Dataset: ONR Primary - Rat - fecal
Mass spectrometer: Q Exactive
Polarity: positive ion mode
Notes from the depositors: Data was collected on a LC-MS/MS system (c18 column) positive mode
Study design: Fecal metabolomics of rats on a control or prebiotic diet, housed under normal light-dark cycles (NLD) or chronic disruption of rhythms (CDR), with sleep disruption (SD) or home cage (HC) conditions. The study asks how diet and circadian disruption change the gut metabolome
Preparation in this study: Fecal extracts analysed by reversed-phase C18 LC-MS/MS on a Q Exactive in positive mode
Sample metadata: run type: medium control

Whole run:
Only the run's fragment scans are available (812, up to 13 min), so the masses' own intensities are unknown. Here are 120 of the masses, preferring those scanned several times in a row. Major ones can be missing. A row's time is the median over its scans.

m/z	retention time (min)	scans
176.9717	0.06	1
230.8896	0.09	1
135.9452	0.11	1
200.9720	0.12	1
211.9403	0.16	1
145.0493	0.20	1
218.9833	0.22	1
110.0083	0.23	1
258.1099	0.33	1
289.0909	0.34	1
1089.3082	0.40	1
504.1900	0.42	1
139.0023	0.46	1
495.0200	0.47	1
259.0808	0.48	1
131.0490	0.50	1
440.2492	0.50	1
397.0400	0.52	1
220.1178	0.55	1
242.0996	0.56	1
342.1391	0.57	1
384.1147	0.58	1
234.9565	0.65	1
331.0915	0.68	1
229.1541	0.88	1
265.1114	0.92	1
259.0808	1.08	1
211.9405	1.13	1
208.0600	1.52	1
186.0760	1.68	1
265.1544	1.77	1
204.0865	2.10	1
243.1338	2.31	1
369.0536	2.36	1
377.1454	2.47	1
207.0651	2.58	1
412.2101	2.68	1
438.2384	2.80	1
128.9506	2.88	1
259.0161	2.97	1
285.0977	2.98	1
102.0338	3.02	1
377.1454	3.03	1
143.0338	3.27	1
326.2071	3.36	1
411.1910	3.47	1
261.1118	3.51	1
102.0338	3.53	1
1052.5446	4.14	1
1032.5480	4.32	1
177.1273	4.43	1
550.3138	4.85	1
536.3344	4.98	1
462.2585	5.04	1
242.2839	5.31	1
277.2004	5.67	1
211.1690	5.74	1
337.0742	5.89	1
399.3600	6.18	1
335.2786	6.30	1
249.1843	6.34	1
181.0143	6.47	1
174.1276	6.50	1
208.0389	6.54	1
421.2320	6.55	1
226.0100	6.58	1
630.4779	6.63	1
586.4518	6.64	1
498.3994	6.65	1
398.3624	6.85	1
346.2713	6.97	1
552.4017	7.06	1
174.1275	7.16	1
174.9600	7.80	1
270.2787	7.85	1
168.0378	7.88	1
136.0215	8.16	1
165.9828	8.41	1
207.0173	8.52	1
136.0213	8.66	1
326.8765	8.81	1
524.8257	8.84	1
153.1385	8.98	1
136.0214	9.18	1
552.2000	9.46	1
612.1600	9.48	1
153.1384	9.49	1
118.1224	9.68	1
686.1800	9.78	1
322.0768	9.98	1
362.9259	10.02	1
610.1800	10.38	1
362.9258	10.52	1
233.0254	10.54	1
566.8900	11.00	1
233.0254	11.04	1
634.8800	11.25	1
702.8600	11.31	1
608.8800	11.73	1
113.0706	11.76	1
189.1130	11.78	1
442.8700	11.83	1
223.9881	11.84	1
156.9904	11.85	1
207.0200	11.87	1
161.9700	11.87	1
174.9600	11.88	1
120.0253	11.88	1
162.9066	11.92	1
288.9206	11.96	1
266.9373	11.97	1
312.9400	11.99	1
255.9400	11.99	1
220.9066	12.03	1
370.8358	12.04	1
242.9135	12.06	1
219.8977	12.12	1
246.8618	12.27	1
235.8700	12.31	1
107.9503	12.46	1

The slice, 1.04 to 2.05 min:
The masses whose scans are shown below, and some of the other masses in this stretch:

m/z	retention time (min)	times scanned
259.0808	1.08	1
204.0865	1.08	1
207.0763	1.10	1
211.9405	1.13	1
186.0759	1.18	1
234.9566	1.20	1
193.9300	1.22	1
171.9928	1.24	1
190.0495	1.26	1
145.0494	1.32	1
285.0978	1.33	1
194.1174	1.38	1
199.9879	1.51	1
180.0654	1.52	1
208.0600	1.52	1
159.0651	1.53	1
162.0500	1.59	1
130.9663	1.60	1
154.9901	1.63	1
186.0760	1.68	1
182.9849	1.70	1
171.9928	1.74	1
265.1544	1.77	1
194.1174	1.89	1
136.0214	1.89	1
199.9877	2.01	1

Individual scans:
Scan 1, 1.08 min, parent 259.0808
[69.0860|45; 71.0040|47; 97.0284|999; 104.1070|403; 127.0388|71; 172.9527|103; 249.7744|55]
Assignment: Precursor loses C6H10O5 to 97.0284. Small ions: 127.0388 C6H7O3+, 97.0284 C5H5O2+.

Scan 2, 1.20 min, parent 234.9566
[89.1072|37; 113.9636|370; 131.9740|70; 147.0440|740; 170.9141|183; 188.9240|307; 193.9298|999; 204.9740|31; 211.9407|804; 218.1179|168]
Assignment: Likely inorganic or metal-containing ion.

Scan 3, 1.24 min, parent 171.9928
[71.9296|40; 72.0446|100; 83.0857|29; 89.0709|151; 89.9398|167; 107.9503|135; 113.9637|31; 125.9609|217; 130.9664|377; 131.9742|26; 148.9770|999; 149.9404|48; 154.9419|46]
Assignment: Likely inorganic or metal-containing ion.

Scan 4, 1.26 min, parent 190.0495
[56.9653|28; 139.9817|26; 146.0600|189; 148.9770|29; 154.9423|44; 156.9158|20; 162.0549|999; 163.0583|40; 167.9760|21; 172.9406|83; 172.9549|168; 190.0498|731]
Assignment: C10H8NO3+; most likely C10H7NO3 as [M+H]+. No structure assigned. A better scan would help confirm this.
Ranked candidates for C10H7NO3 [M+H]+:
Kynurenic acid, O=C(O)c1cc(=O)c2ccccc2[nH]1 0.44
2-oxoquinolizine-3-carboxylic acid, O=C(O)c1cn2ccccc2cc1=O 0.05
(4-oxo-1H-quinolin-2-yl) formate, O=COc1cc(=O)c2ccccc2[nH]1 0.04
something else 0.47
Fragment ions:
m/z 190.0498 precursor
m/z 162.0549 C9H8NO2+
m/z 146.0600 C9H8NO+

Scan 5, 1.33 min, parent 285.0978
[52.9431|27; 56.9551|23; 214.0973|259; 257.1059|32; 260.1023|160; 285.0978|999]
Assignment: C14H13N4O3+; most likely C14H12N4O3 as [M+H]+. No structure assigned.
Ranked candidates for C14H12N4O3 [M+H]+:
Nc1ccc(-c2ccc(C=NN3CC(=O)NC3=O)o2)cc1 0.07
Cn1c(=O)[nH]c(=O)c2[nH]c(-c3ccc4c(c3)COC4)nc21 0.04
something else 0.89
Fragment ions:
m/z 285.0978 precursor
m/z 214.0973 C12H12N3O+

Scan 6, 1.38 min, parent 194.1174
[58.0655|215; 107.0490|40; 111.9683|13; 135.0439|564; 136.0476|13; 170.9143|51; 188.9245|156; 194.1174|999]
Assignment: Tentatively (4-carboxyphenyl)methyl-trimethylazanium, C[N+](C)(C)Cc1ccc(C(=O)O)cc1 (C11H16NO2, [M]+). Likely class: Benzene and substituted derivatives.
Ranked candidates for C11H16NO2 [M]+:
(4-carboxyphenyl)methyl-trimethylazanium, C[N+](C)(C)Cc1ccc(C(=O)O)cc1 0.67
(3-carboxyphenyl)methyl-trimethylazanium, C[N+](C)(C)Cc1cccc(C(=O)O)c1 0.03
something else 0.30
Fragment ions:
m/z 194.1174 precursor
m/z 135.0439 C8H7O2+
m/z 107.0490 C7H7O+
m/z 58.0655 C3H8N+

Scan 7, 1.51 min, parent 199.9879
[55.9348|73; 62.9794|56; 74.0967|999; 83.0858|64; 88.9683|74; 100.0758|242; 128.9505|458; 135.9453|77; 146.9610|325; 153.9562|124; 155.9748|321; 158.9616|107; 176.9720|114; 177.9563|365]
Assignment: Likely inorganic or metal-containing ion.

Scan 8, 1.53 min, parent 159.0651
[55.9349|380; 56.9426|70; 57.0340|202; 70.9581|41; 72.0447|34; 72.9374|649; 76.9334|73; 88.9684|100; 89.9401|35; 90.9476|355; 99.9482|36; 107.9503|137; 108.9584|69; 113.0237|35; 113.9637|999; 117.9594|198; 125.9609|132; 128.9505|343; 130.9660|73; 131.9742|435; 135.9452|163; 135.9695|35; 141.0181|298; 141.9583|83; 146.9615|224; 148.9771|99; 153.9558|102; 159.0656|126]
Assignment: Tentative composition C7H11O4+. This spectrum alone may not be enough to confirm it. Some main peaks are unassigned, so the spectrum may be mixed.

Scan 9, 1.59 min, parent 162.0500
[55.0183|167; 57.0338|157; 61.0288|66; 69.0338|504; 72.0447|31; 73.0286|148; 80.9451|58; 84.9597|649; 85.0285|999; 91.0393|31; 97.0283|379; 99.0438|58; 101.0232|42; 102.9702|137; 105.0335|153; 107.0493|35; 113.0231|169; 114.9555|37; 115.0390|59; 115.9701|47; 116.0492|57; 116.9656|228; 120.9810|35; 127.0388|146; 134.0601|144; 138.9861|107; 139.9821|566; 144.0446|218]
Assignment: Small ions: 61.0288 C2H5O2+.

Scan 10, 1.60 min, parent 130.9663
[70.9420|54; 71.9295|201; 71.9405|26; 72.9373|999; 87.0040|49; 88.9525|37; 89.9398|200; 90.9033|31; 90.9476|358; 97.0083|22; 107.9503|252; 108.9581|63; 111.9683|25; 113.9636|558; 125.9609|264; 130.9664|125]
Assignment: Likely inorganic or metal-containing ion.

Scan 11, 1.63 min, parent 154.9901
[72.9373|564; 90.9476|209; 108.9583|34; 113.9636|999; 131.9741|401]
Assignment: Likely inorganic or metal-containing ion.

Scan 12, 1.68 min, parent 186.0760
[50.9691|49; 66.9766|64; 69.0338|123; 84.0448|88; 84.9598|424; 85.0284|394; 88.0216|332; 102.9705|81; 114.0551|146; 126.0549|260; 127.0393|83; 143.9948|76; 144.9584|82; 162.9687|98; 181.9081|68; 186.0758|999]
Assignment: The ion is C8H12NO4+. A better scan would help confirm this.

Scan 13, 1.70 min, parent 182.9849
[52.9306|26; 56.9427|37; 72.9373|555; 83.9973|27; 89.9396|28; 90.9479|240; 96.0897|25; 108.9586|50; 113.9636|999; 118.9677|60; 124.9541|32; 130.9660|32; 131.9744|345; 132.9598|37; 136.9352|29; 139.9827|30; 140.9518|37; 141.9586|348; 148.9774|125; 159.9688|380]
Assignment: Likely inorganic or metal-containing ion.

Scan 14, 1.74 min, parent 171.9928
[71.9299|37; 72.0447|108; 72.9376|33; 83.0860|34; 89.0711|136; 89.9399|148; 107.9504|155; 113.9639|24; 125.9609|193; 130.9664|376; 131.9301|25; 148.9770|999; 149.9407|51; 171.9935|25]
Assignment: Likely inorganic or metal-containing ion.

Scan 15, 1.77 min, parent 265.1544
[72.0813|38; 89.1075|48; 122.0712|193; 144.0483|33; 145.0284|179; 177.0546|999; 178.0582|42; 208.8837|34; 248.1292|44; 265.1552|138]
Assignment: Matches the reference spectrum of Feruloylputrescine. Formula C14H20N2O3, ion [M+H]+, structure COc1cc(C=CC(=O)NCCCCN)ccc1O. Belongs to Phenylpropanoids and polyketides / Cinnamic acids and derivatives.
Fragment ions:
m/z 265.1552 precursor
m/z 177.0546 C10H9O3+ feruloyl acylium
m/z 145.0284 C9H5O2+
m/z 89.1075 C4H13N2+ (piece *NCCCCN)
m/z 72.0813 C4H10N+ (piece *CCCCN)

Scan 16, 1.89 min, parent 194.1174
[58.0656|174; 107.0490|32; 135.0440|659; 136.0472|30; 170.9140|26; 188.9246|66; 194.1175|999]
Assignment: [M]+ of C11H16NO2; a weak lead is (4-carboxyphenyl)methyl-trimethylazanium, C[N+](C)(C)Cc1ccc(C(=O)O)cc1 or something close to it.
Ranked candidates for C11H16NO2 [M]+:
(4-carboxyphenyl)methyl-trimethylazanium, C[N+](C)(C)Cc1ccc(C(=O)O)cc1 0.48
(3-carboxyphenyl)methyl-trimethylazanium, C[N+](C)(C)Cc1cccc(C(=O)O)c1 0.06
something else 0.46
Fragment ions:
m/z 194.1175 precursor
m/z 135.0440 C8H7O2+
m/z 107.0490 C7H7O+
m/z 58.0656 C3H8N+

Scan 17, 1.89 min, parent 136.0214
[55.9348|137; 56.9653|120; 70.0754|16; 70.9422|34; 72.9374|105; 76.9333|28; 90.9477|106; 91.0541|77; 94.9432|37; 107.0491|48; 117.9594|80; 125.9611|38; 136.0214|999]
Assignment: Likely inorganic or metal-containing ion.

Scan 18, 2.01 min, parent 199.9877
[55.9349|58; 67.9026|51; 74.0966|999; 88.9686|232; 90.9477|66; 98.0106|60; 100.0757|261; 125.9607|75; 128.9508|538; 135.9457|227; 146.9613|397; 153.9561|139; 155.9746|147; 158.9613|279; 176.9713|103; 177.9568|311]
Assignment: Likely inorganic or metal-containing ion.

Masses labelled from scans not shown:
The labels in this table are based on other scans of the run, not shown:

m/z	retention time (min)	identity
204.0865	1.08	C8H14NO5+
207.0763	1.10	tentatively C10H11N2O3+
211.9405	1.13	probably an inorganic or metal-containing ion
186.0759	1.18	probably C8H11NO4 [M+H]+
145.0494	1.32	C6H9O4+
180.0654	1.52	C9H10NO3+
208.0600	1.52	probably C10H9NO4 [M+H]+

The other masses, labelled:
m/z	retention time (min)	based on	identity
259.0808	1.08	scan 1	unassigned
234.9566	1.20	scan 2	probably an inorganic or metal-containing ion
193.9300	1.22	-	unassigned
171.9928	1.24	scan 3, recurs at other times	probably an inorganic or metal-containing ion (perhaps background, or a peak's tail)
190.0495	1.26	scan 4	probably C10H7NO3 [M+H]+
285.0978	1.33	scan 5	probably C14H12N4O3 [M+H]+
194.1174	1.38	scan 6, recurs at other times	tentatively (4-carboxyphenyl)methyl-trimethylazanium, C11H16NO2 [M]+, usually a lab contaminant (perhaps background, or a peak's tail)
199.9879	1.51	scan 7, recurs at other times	probably an inorganic or metal-containing ion (perhaps background, or a peak's tail)
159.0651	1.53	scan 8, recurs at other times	tentatively C7H11O4+ (the spectrum may be mixed) (perhaps background, or a peak's tail)
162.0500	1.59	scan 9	unassigned
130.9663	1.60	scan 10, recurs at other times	probably an inorganic or metal-containing ion (perhaps background, or a peak's tail)
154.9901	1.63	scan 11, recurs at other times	probably an inorganic or metal-containing ion (perhaps background, or a peak's tail)
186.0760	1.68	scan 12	probably C8H12NO4+
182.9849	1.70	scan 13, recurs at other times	probably an inorganic or metal-containing ion (perhaps background, or a peak's tail)
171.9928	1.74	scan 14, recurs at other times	probably an inorganic or metal-containing ion (perhaps background, or a peak's tail)
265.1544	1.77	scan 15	putatively Feruloylputrescine, C14H20N2O3 [M+H]+
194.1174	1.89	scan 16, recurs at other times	tentatively (4-carboxyphenyl)methyl-trimethylazanium or an isomer, C11H16NO2 [M]+, usually a lab contaminant (perhaps background, or a peak's tail)
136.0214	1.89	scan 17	probably an inorganic or metal-containing ion
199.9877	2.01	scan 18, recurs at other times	probably an inorganic or metal-containing ion (perhaps background, or a peak's tail)